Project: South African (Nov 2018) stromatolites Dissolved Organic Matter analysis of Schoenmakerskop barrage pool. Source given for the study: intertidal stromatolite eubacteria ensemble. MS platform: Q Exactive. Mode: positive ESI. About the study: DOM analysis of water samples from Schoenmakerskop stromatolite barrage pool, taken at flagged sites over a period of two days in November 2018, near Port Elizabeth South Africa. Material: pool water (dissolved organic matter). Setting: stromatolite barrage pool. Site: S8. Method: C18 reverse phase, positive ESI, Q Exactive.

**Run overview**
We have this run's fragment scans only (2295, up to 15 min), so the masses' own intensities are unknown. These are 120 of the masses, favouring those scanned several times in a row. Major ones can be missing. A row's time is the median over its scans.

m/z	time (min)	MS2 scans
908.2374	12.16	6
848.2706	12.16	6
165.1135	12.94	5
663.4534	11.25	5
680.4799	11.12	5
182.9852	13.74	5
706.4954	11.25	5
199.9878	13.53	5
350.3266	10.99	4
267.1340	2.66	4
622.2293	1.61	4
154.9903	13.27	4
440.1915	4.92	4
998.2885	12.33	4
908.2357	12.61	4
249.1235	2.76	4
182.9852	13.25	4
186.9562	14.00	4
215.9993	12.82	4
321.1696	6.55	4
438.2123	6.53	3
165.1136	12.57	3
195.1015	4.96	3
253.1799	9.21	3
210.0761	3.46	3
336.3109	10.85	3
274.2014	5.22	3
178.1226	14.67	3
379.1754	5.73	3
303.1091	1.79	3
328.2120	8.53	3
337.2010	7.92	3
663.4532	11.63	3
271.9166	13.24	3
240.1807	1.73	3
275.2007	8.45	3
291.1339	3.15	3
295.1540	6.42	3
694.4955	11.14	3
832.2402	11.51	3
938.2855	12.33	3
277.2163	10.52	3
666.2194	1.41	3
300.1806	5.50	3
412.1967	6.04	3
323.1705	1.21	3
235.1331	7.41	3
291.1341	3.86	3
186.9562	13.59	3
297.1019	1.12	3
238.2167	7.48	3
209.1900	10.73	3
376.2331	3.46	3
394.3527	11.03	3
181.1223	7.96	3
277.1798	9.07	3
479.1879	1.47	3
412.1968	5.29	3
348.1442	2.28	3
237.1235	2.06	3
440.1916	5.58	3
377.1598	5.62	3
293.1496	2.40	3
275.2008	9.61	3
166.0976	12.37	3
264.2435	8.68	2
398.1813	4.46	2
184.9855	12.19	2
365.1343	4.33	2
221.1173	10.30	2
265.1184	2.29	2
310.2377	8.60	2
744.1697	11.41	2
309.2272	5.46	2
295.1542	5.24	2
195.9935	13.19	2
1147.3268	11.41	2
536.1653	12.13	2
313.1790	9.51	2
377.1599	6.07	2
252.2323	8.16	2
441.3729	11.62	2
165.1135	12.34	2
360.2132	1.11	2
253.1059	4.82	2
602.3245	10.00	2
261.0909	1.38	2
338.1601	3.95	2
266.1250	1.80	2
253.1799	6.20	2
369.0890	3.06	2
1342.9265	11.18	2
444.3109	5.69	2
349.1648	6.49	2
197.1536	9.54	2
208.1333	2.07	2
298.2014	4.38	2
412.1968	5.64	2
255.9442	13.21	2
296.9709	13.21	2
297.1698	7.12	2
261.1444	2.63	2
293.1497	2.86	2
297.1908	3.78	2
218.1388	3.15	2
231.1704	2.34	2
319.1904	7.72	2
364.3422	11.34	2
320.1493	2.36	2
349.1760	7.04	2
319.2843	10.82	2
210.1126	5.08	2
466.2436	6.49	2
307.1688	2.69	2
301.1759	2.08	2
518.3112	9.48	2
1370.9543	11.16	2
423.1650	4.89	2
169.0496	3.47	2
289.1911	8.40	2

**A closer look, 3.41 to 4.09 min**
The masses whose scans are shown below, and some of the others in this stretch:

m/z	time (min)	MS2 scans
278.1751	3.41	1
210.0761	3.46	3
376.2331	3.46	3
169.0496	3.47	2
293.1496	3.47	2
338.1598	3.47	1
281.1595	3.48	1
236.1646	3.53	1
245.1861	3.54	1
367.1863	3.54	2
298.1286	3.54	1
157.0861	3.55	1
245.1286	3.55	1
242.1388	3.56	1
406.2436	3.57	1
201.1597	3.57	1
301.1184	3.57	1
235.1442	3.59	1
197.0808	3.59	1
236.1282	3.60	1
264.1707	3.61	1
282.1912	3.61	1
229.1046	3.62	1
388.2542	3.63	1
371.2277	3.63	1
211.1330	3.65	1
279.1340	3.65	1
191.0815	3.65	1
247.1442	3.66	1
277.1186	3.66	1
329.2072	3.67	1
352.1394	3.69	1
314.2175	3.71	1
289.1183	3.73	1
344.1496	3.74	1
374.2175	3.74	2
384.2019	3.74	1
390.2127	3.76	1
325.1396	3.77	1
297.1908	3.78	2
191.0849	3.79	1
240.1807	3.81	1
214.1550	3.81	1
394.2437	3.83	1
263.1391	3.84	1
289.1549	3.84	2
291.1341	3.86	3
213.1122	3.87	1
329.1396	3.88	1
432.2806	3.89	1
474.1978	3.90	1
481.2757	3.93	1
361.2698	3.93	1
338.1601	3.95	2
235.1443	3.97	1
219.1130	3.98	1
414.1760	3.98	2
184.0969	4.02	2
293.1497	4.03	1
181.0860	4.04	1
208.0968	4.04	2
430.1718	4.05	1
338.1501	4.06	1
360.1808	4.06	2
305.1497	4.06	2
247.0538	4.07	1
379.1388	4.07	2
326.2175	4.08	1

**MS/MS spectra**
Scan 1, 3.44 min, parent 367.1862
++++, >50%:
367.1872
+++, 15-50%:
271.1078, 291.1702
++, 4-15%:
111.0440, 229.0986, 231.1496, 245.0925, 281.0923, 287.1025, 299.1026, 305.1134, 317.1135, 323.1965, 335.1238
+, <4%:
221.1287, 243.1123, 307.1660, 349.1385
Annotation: Losses from the precursor: CO2 to 323.1965, C2H4O2 to 307.1660, C6H10O4 to 221.1287. Fragments with one fitting formula: 111.0440 C6H7O2+. Candidate ion formulas, none certain: C18H27N2O6+ 0.10. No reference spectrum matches.

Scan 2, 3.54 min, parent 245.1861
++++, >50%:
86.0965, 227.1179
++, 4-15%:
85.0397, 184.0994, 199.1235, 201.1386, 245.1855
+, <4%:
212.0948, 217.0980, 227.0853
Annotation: Tentatively Leucylleucine, CC(C)CC(N)C(=O)NC(CC(C)C)C(=O)O or a related isomer (C12H24N2O3, [M+H]+). Confidence 0.55. Class: Carboxylic acids and derivatives.
Ranked candidates for C12H24N2O3 [M+H]+:
  Leucylleucine, CC(C)CC(N)C(=O)NC(CC(C)C)C(=O)O (0.25)
  H-Leu-Ile-OH, CCC(C)C(NC(=O)C(N)CC(C)C)C(=O)O (0.07)
  something else (0.68)
Annotated peaks:
  85.0397 C3H5N2O+ loss of C9H20O2
  86.0965 C5H12N+ loss of C7H13NO3
  245.1855 precursor

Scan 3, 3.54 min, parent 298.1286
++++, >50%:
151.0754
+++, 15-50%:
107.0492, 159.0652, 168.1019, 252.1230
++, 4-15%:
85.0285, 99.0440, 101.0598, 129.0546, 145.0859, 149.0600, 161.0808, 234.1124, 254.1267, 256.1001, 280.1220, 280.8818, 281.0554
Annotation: Tentatively COc1cc(CCNC(CCC(=O)O)C(=O)O)ccc1O (C14H19NO6, [M+H]+). Confidence 0.50.
Ranked candidates for C14H19NO6 [M+H]+:
  COc1cc(CCNC(CCC(=O)O)C(=O)O)ccc1O (0.50)
  O=C(O)CCCC(NCCc1ccc(O)c(O)c1)C(=O)O (0.20)
  CC(C)C(NC(Cc1ccc(O)c(O)c1)C(=O)O)C(=O)O (0.05)
  something else (0.25)
Annotated peaks:
  85.0285 C4H5O2+
  99.0440 C5H7O2+ loss of C9H13NO4
  101.0598 C5H9O2+ loss of C9H11NO4
  107.0492 C7H7O+ loss of C7H13NO5
  129.0546 C6H9O3+ loss of C8H11NO3
  145.0859 C7H13O3+ loss of C7H7NO3
  149.0600 C9H9O2+ loss of C5H11NO4
  151.0754 C9H11O2+ loss of C5H9NO4
  159.0652 C7H11O4+ loss of C7H9NO2
  161.0808 C7H13O4+ loss of C7H7NO2
  168.1019 C9H14NO2+ loss of C5H6O4
  234.1124 C13H16NO3+ loss of CH2O2 + H2O
  252.1230 C13H18NO4+ loss of CH2O2

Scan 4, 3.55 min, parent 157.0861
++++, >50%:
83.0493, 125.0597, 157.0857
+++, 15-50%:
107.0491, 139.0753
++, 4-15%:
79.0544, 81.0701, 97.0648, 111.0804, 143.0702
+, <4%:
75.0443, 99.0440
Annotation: The ion is C8H13O3+. Confidence 1.00.
Annotated peaks:
  75.0443 C3H7O2+ loss of C5H6O
  79.0544 C6H7+ loss of C2H6O3
  81.0701 C6H9+ loss of C2H4O3
  83.0493 C5H7O+ loss of C3H6O2
  97.0648 C6H9O+ loss of C2H4O2
  99.0440 C5H7O2+ loss of C3H6O
  107.0491 C7H7O+
  111.0804 C7H11O+ loss of CH2O2
  125.0597 C7H9O2+ loss of CH4O
  139.0753 C8H11O2+ loss of H2O
  143.0702 C7H11O3+ loss of CH2
  157.0857 precursor

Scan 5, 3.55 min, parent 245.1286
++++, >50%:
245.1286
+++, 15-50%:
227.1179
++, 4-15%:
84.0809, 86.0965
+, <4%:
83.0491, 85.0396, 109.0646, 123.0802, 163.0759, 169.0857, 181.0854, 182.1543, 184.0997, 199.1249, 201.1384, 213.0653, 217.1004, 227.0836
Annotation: The ion is C14H17N2O2+. This scan alone may not settle the call. Confidence 0.97.
Annotated peaks:
  83.0491 C5H7O+ loss of C9H10N2O
  84.0809 C5H10N+ loss of C9H7NO2
  85.0396 C3H5N2O+ loss of C11H12O
  86.0965 C5H12N+ loss of C9H5NO2
  109.0646 C7H9O+ loss of C7H8N2O
  163.0759 C10H11O2+ loss of C4H6N2
  184.0997 C12H12N2+•
  201.1384 C13H17N2+ loss of CO2
  227.1179 C14H15N2O+ loss of H2O
  245.1286 precursor

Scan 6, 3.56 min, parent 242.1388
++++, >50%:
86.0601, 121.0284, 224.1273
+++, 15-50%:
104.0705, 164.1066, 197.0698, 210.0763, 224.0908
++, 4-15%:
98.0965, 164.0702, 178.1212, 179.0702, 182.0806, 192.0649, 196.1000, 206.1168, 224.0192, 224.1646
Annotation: The ion is C12H20NO4+. Confidence 1.00.
Annotated peaks:
  86.0601 C4H8NO+ loss of C8H12O3
  98.0965 C6H12N+ loss of C6H8O4
  104.0705 C4H10NO2+ loss of C8H10O2
  121.0284 C7H5O2+
  164.0702 C9H10NO2+
  164.1066 C10H14NO+ loss of C2H6O3
  179.0702 C10H11O3+
  182.0806 C9H12NO3+ loss of C3H8O
  206.1168 C12H16NO2+ loss of 2 H2O
  224.1273 C12H18NO3+ loss of H2O

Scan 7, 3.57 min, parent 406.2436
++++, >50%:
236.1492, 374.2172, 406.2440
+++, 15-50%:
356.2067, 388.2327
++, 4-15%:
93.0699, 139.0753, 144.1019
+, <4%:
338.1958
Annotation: Best ion formula, uncertain: C19H36NO8+. Confidence 0.88. Class: Fatty Acyls.
Annotated peaks:
  93.0699 C7H9+
  139.0753 C8H11O2+
  144.1019 C7H14NO2+
  236.1492 C10H22NO5+ loss of C9H14O3
  356.2067 C18H30NO6+
  374.2172 C18H32NO7+ loss of CH4O
  388.2327 C19H34NO7+ loss of H2O
  406.2440 precursor

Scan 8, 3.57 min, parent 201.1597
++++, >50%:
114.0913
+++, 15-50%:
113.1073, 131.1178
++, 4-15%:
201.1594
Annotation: Likely formula C10H20N2O2 ([M+H]+, ion C10H21N2O2+). Confidence 0.98.
Annotated peaks:
  113.1073 C6H13N2+ loss of C4H8O2
  114.0913 C6H12NO+ loss of C4H9NO
  131.1178 C6H15N2O+ loss of C4H6O
  201.1594 precursor

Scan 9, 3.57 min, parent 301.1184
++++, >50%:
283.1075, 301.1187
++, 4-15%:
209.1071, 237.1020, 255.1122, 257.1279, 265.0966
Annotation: Likely formula C16H16N2O4 ([M+H]+, ion C16H17N2O4+). Confidence 0.87.
Ranked candidates for C16H16N2O4 [M+H]+:
  O=C(O)CCc1ccnc(-c2cc(CCC(=O)O)ccn2)c1 (0.06)
  Nc1ccc(-c2ccc(N)c(CC(=O)O)c2)cc1CC(=O)O (0.04)
  something else (0.90)
Annotated peaks:
  209.1071 C14H13N2+ loss of C2H4O4
  237.1020 C15H13N2O+ loss of CH2O2 + H2O
  255.1122 C15H15N2O2+ loss of CH2O2
  257.1279 C15H17N2O2+ loss of CO2
  265.0966 C16H13N2O2+ loss of 2 H2O
  283.1075 C16H15N2O3+ loss of H2O
  301.1187 precursor

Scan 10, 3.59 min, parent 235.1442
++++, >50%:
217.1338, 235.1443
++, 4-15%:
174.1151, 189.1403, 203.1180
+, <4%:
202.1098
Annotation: The ion is C13H19N2O2+. Confidence 0.98.
Annotated peaks:
  203.1180 C12H15N2O+ loss of CH4O
  217.1338 C13H17N2O+ loss of H2O
  235.1443 precursor

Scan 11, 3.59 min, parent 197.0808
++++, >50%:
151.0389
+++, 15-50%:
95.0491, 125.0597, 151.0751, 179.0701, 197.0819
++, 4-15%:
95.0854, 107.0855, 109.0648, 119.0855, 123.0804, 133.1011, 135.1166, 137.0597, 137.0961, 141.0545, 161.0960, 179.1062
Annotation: Tentatively beta-Hydroxypropiovanillone, COc1cc(C(=O)CCO)ccc1O (C10H12O4, [M+H]+). Confidence 0.56.
Ranked candidates for C10H12O4 [M+H]+:
  beta-Hydroxypropiovanillone, COc1cc(C(=O)CCO)ccc1O (0.56)
  3-hydroxy-1-(3-hydroxy-4-methoxyphenyl)propan-1-one, COc1ccc(C(=O)CCO)cc1O (0.03)
  something else (0.41)
Annotated peaks:
  95.0491 C6H7O+ loss of C4H6O3
  95.0854 C7H11+ loss of C3H2O4
  107.0855 C8H11+ loss of C2H2O4
  109.0648 C7H9O+ loss of C3H4O3
  119.0855 C9H11+ loss of CH2O4
  125.0597 C7H9O2+ loss of C3H4O2
  137.0597 C8H9O2+ loss of C2H4O2
  141.0545 C7H9O3+ loss of C3H4O
  151.0389 C8H7O3+ loss of C2H6O
  151.0751 C9H11O2+ loss of CH2O2
  179.0701 C10H11O3+ loss of H2O
  197.0819 precursor

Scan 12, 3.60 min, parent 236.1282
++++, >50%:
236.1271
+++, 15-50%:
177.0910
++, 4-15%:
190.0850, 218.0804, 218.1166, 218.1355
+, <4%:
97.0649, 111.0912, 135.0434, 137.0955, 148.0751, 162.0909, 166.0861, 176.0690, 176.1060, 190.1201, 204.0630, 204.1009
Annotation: The ion is C13H18NO3+. Confidence 0.98.
Annotated peaks:
  97.0649 C6H9O+ loss of C7H9NO2
  135.0434 C8H7O2+ loss of C5H11NO
  137.0955 C9H13O+ loss of C4H5NO2
  148.0751 C9H10NO+ loss of C4H8O2
  162.0909 C10H12NO+ loss of C3H6O2
  166.0861 C9H12NO2+ loss of C4H6O
  176.1060 C11H14NO+ loss of C2H4O2
  177.0910 C11H13O2+ loss of C2H5NO
  204.1009 C12H14NO2+ loss of CH4O
  218.1166 C13H16NO2+ loss of H2O
  236.1271 precursor

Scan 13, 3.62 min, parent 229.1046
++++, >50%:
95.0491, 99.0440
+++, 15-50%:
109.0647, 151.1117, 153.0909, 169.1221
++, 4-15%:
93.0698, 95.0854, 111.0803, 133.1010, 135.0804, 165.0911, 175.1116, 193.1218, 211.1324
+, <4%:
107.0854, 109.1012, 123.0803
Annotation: Best ion formula, uncertain: C9H18NaO5+. This spectrum alone may not be enough to confirm it. Confidence 0.68.
Annotated peaks:
  93.0698 C7H9+
  95.0491 C6H7O+
  95.0854 C7H11+
  99.0440 C5H7O2+
  109.0647 C7H9O+
  111.0803 C7H11O+
  153.0909 C9H13O2+

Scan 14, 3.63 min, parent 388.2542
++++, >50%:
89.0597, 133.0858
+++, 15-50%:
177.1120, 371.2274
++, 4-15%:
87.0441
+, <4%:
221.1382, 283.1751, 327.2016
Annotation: Octaethylene glycol, OCCOCCOCCOCCOCCOCCOCCOCCO; C16H34O9, [M+NH4]+. No standard was run. Confidence 0.91. Class: Organooxygen compounds.
Ranked candidates for C16H34O9 [M+NH4]+:
  Octaethylene glycol, OCCOCCOCCOCCOCCOCCOCCOCCO (0.91)
  something else (0.09)
Annotated peaks:
  87.0441 C4H7O2+
  89.0597 C4H9O2+ from *CCOCCO
  177.1120 C8H17O4+ from *CCOCCOCCOCCO
  371.2274 C16H35O9+ loss of NH3

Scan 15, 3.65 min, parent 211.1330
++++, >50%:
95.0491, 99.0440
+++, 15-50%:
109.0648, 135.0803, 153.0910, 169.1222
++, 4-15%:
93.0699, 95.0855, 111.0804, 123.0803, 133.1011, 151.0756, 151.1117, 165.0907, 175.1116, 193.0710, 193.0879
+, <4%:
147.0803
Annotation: The ion is C12H19O3+. Confidence 1.00.
Annotated peaks:
  93.0699 C7H9+ loss of C5H10O3
  95.0491 C6H7O+ loss of C6H12O2
  95.0855 C7H11+ loss of C5H8O3
  99.0440 C5H7O2+ loss of C7H12O
  109.0648 C7H9O+ loss of C5H10O2
  111.0804 C7H11O+ loss of C5H8O2
  151.0756 C9H11O2+ loss of C3H8O
  151.1117 C10H15O+ loss of C2H4O2
  153.0910 C9H13O2+ loss of C3H6O
  165.0907 C10H13O2+ loss of C2H6O
  169.1222 C10H17O2+ loss of C2H2O
  175.1116 C12H15O+ loss of 2 H2O

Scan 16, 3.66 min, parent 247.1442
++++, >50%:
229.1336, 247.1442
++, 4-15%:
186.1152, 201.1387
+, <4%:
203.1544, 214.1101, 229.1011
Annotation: The ion is C14H19N2O2+. Confidence 1.00.
Annotated peaks:
  201.1387 C13H17N2+ loss of CH2O2
  229.1336 C14H17N2O+ loss of H2O
  247.1442 precursor

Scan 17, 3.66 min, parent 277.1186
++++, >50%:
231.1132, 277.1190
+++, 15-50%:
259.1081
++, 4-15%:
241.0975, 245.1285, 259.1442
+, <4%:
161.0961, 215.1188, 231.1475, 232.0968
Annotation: Likely formula C14H16N2O4 ([M+H]+, ion C14H17N2O4+). Confidence 0.70.
Annotated peaks:
  231.1132 C13H15N2O2+ loss of CH2O2
  241.0975 C14H13N2O2+ loss of 2 H2O
  259.1081 C14H15N2O3+ loss of H2O
  277.1190 precursor

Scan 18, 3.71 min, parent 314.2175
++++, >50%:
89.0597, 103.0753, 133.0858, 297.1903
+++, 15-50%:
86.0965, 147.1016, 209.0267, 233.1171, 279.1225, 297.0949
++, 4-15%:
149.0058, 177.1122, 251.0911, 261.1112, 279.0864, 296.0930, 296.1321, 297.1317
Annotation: Likely formula C13H28O7 ([M+NH4]+, ion C13H32NO7+). Confidence 0.94.
Ranked candidates for C13H28O7 [M+NH4]+:
  hexaethylene glycol monomethyl ether, COCCOCCOCCOCCOCCOCCO (0.46)
  something else (0.54)
Annotated peaks:
  89.0597 C4H9O2+
  103.0753 C5H11O2+
  147.1016 C7H15O3+
  297.1903 C13H29O7+ loss of NH3

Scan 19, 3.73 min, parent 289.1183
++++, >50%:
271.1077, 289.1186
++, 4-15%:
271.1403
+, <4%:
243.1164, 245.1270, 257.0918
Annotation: Likely formula C15H16N2O4 ([M+H]+, ion C15H17N2O4+). Confidence 0.92.
Annotated peaks:
  271.1077 C15H15N2O3+ loss of H2O
  289.1186 precursor

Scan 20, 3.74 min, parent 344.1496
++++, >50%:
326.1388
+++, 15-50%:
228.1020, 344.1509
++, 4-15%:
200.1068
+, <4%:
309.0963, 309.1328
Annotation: Best ion formula, uncertain: C19H22NO5+. Confidence 0.53.
Annotated peaks:
  200.1068 C13H14NO+ loss of C6H8O4
  228.1020 C14H14NO2+ loss of C5H8O3
  326.1388 C19H20NO4+ loss of H2O
  344.1509 precursor

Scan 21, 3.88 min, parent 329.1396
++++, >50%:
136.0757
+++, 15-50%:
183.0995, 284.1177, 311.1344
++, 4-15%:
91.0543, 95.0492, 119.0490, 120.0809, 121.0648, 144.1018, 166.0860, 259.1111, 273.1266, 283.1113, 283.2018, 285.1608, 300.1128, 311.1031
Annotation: Losses from the precursor: CH3NO to 284.1177. Fragments with one fitting formula: 144.1018 C7H14NO2+, 136.0757 C8H10NO+, 121.0648 C8H9O+, 120.0809 C8H10N+, 95.0492 C6H7O+, 91.0543 C7H7+. Possible markers: 136.0757 (tyrosine immonium). Formula: undetermined. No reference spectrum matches.

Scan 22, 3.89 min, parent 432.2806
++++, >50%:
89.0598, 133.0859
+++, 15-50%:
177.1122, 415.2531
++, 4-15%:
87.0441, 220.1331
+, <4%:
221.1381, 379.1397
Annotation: Likely Nonaethylene glycol, OCCOCCOCCOCCOCCOCCOCCOCCOCCO (C18H38O10, [M+NH4]+). Confidence 0.86. Class: Organooxygen compounds.
Ranked candidates for C18H38O10 [M+NH4]+:
  Nonaethylene glycol, OCCOCCOCCOCCOCCOCCOCCOCCOCCO (0.86)
  something else (0.14)
Annotated peaks:
  87.0441 C4H7O2+
  89.0598 C4H9O2+ from *CCOCCO
  177.1122 C8H17O4+ from *CCOCCOCCOCCO
  220.1331 C13H18NO2+
  415.2531 C18H39O10+ loss of NH3

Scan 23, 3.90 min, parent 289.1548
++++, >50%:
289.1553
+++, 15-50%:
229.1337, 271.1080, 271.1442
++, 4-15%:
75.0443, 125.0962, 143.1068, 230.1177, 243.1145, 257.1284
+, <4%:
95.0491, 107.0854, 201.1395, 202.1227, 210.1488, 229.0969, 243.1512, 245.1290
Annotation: Best ion formula, uncertain: C16H21N2O3+. Confidence 0.61.
Annotated peaks:
  75.0443 C3H7O2+
  95.0491 C6H7O+ loss of C10H14N2O2
  107.0854 C8H11+ loss of C8H10N2O3
  125.0962 C8H13O+ loss of C8H8N2O2
  143.1068 C8H15O2+ loss of C8H6N2O
  201.1395 C13H17N2+ loss of C3H4O3
  202.1227 C13H16NO+ loss of C3H5NO2
  229.0969 C13H13N2O2+ loss of C3H8O
  229.1337 C14H17N2O+ loss of C2H4O2
  230.1177 C14H16NO2+ loss of C2H5NO
  245.1290 C14H17N2O2+ loss of C2H4O
  257.1284 C15H17N2O2+ loss of CH4O
  271.1442 C16H19N2O2+ loss of H2O
  289.1553 precursor

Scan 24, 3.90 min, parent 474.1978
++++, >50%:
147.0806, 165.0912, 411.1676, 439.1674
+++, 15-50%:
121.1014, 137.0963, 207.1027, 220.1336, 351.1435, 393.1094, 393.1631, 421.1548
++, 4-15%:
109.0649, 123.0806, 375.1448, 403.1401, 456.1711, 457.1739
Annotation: Best ion formula, uncertain: C21H32NO11+. Confidence 0.79.
Annotated peaks:
  109.0649 C7H9O+
  137.0963 C9H13O+
  147.0806 C10H11O+
  165.0912 C10H13O2+
  220.1336 C13H18NO2+
  351.1435 C18H23O7+ loss of C3H9NO4
  375.1448 C20H23O7+
  393.1631 C16H27NO10+•
  403.1401 C21H23O8+

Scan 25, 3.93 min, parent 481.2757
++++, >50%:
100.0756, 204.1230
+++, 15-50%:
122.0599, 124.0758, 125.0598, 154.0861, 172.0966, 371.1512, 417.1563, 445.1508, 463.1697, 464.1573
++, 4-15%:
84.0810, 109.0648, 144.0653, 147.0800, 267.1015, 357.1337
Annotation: Fragments with one fitting formula: 172.0966 C8H14NO3+, 154.0861 C8H12NO2+, 144.0653 C6H10NO3+, 125.0598 C7H9O2+, 124.0758 C7H10NO+, 122.0599 C7H8NO+, 109.0648 C7H9O+, 100.0756 C5H10NO+, 84.0810 C5H10N+. Candidate ion formulas, none certain: C21H41N2O10+ 0.37. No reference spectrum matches.

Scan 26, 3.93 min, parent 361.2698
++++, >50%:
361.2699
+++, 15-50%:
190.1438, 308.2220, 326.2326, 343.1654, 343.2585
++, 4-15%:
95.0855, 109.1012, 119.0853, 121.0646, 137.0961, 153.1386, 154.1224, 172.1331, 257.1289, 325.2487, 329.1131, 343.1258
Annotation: Likely formula C18H36N2O5 ([M+H]+, ion C18H37N2O5+). Confidence 0.77.
Annotated peaks:
  95.0855 C7H11+
  109.1012 C8H13+
  119.0853 C9H11+
  121.0646 C8H9O+
  137.0961 C9H13O+
  153.1386 C9H17N2+
  154.1224 C9H16NO+
  172.1331 C9H18NO2+ loss of C9H19NO3
  190.1438 C9H20NO3+ loss of C9H17NO2
  308.2220 C18H30NO3+ loss of 2 H2O + NH3
  325.2487 C18H33N2O3+ loss of 2 H2O
  326.2326 C18H32NO4+ loss of H2O + NH3
  343.2585 C18H35N2O4+ loss of H2O
  361.2699 precursor

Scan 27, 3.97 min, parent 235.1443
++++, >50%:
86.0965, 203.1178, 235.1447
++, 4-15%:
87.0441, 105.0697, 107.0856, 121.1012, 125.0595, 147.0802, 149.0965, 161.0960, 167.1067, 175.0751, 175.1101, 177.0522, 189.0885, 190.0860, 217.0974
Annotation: The ion is C13H19N2O2+. This scan alone may not settle the call. Confidence 0.92.
Annotated peaks:
  86.0965 C5H12N+ loss of C8H7NO2
  87.0441 C4H7O2+ loss of C9H12N2
  105.0697 C8H9+ loss of C5H10N2O2
  107.0856 C8H11+ loss of C5H8N2O2
  125.0595 C7H9O2+ loss of C6H10N2
  147.0802 C10H11O+ loss of C3H8N2O
  149.0965 C10H13O+ loss of C3H6N2O
  161.0960 C11H13O+ loss of C2H6N2O
  167.1067 C10H15O2+ loss of C3H4N2
  175.0751 C11H11O2+ loss of C2H8N2
  190.0860 C11H12NO2+ loss of C2H7N
  203.1178 C12H15N2O+ loss of CH4O
  235.1447 precursor

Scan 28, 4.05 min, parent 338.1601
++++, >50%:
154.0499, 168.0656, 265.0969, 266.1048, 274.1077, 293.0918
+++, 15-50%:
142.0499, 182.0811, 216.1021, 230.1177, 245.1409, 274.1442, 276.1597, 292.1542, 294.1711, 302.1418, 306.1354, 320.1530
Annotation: Losses from the precursor: CO2 to 294.1711, CH2O2 to 292.1542, CH2O2 + H2O to 274.1442. Fragments with one fitting formula: 168.0656 C8H10NO3+, 154.0499 C7H8NO3+, 142.0499 C6H8NO3+. Formula: undetermined. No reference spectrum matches.

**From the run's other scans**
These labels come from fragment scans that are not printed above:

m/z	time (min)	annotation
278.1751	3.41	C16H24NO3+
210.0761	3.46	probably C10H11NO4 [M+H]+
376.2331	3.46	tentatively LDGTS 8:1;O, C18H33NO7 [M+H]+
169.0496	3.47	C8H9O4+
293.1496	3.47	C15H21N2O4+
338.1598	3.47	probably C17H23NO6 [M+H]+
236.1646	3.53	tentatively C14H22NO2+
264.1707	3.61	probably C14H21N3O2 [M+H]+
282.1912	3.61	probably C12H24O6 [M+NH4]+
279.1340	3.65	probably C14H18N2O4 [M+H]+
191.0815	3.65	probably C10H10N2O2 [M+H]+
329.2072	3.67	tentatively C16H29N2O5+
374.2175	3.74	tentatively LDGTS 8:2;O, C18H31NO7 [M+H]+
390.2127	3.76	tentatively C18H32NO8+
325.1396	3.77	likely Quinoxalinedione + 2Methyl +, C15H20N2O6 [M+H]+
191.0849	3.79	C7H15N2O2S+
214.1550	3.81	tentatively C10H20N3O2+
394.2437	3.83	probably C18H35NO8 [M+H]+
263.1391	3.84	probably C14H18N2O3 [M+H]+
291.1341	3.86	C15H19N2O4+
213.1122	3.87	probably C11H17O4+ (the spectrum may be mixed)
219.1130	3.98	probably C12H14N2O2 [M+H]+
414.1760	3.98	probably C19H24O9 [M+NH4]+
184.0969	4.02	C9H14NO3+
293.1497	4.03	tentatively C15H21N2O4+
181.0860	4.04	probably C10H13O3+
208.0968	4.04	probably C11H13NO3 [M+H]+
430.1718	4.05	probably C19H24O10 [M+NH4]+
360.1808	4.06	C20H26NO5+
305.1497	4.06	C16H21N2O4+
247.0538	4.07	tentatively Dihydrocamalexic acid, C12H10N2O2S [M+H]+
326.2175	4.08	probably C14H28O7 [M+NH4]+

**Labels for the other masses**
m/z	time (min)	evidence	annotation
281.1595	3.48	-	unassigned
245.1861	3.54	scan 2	tentatively Leucylleucine or an isomer, C12H24N2O3 [M+H]+
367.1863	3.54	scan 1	unassigned
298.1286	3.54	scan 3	tentatively COc1cc(CCNC(CCC(=O)O)C(=O)O)ccc1O, C14H19NO6 [M+H]+
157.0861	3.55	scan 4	C8H13O3+
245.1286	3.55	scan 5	probably C14H17N2O2+
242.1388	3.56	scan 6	C12H20NO4+
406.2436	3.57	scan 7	tentatively C19H36NO8+
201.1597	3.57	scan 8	probably C10H20N2O2 [M+H]+
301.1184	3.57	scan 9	probably C16H16N2O4 [M+H]+
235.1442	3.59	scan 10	C13H19N2O2+
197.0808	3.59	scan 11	tentatively beta-Hydroxypropiovanillone, C10H12O4 [M+H]+
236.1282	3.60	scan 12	C13H18NO3+
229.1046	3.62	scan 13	tentatively C9H18NaO5+
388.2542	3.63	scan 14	Octaethylene glycol, C16H34O9 [M+NH4]+, usually a lab contaminant
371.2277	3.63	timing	probably [M+H]+ of the molecule that gives 388.2542 (Octaethylene glycol), usually a lab contaminant
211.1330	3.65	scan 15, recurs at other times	C12H19O3+ (perhaps background, or a peak's tail)
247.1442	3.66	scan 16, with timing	probably [M+H-NH3]+ of the molecule that gives 264.1707 (C14H21N3O2)
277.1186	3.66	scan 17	probably C14H16N2O4 [M+H]+
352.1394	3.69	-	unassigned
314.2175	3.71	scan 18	probably C13H28O7 [M+NH4]+
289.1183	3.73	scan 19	probably C15H16N2O4 [M+H]+
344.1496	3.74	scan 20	tentatively C19H22NO5+
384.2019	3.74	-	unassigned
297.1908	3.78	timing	probably [M+H]+ of the molecule that gives 314.2175 (C13H28O7)
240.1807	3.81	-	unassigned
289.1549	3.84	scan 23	tentatively C16H21N2O3+
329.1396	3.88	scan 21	unassigned
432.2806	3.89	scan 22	likely Nonaethylene glycol, C18H38O10 [M+NH4]+, usually a lab contaminant
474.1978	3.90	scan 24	tentatively C21H32NO11+
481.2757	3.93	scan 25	unassigned
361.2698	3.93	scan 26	probably C18H36N2O5 [M+H]+
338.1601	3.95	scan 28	unassigned
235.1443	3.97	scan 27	probably C13H19N2O2+
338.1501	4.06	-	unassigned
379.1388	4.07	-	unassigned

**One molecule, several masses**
- At 3.61 min, 2 masses probably come from one molecule, C14H21N3O2: 264.1707 [M+H]+ and 247.1442 [M+H-NH3]+.
- At 3.63 min, 2 masses probably come from one molecule, Octaethylene glycol (C16H34O9), usually a lab contaminant: 388.2542 [M+NH4]+ and 371.2277 [M+H]+.
- At 3.71 min, 2 masses probably come from one molecule, C13H28O7: 314.2175 [M+NH4]+ and 297.1908 [M+H]+.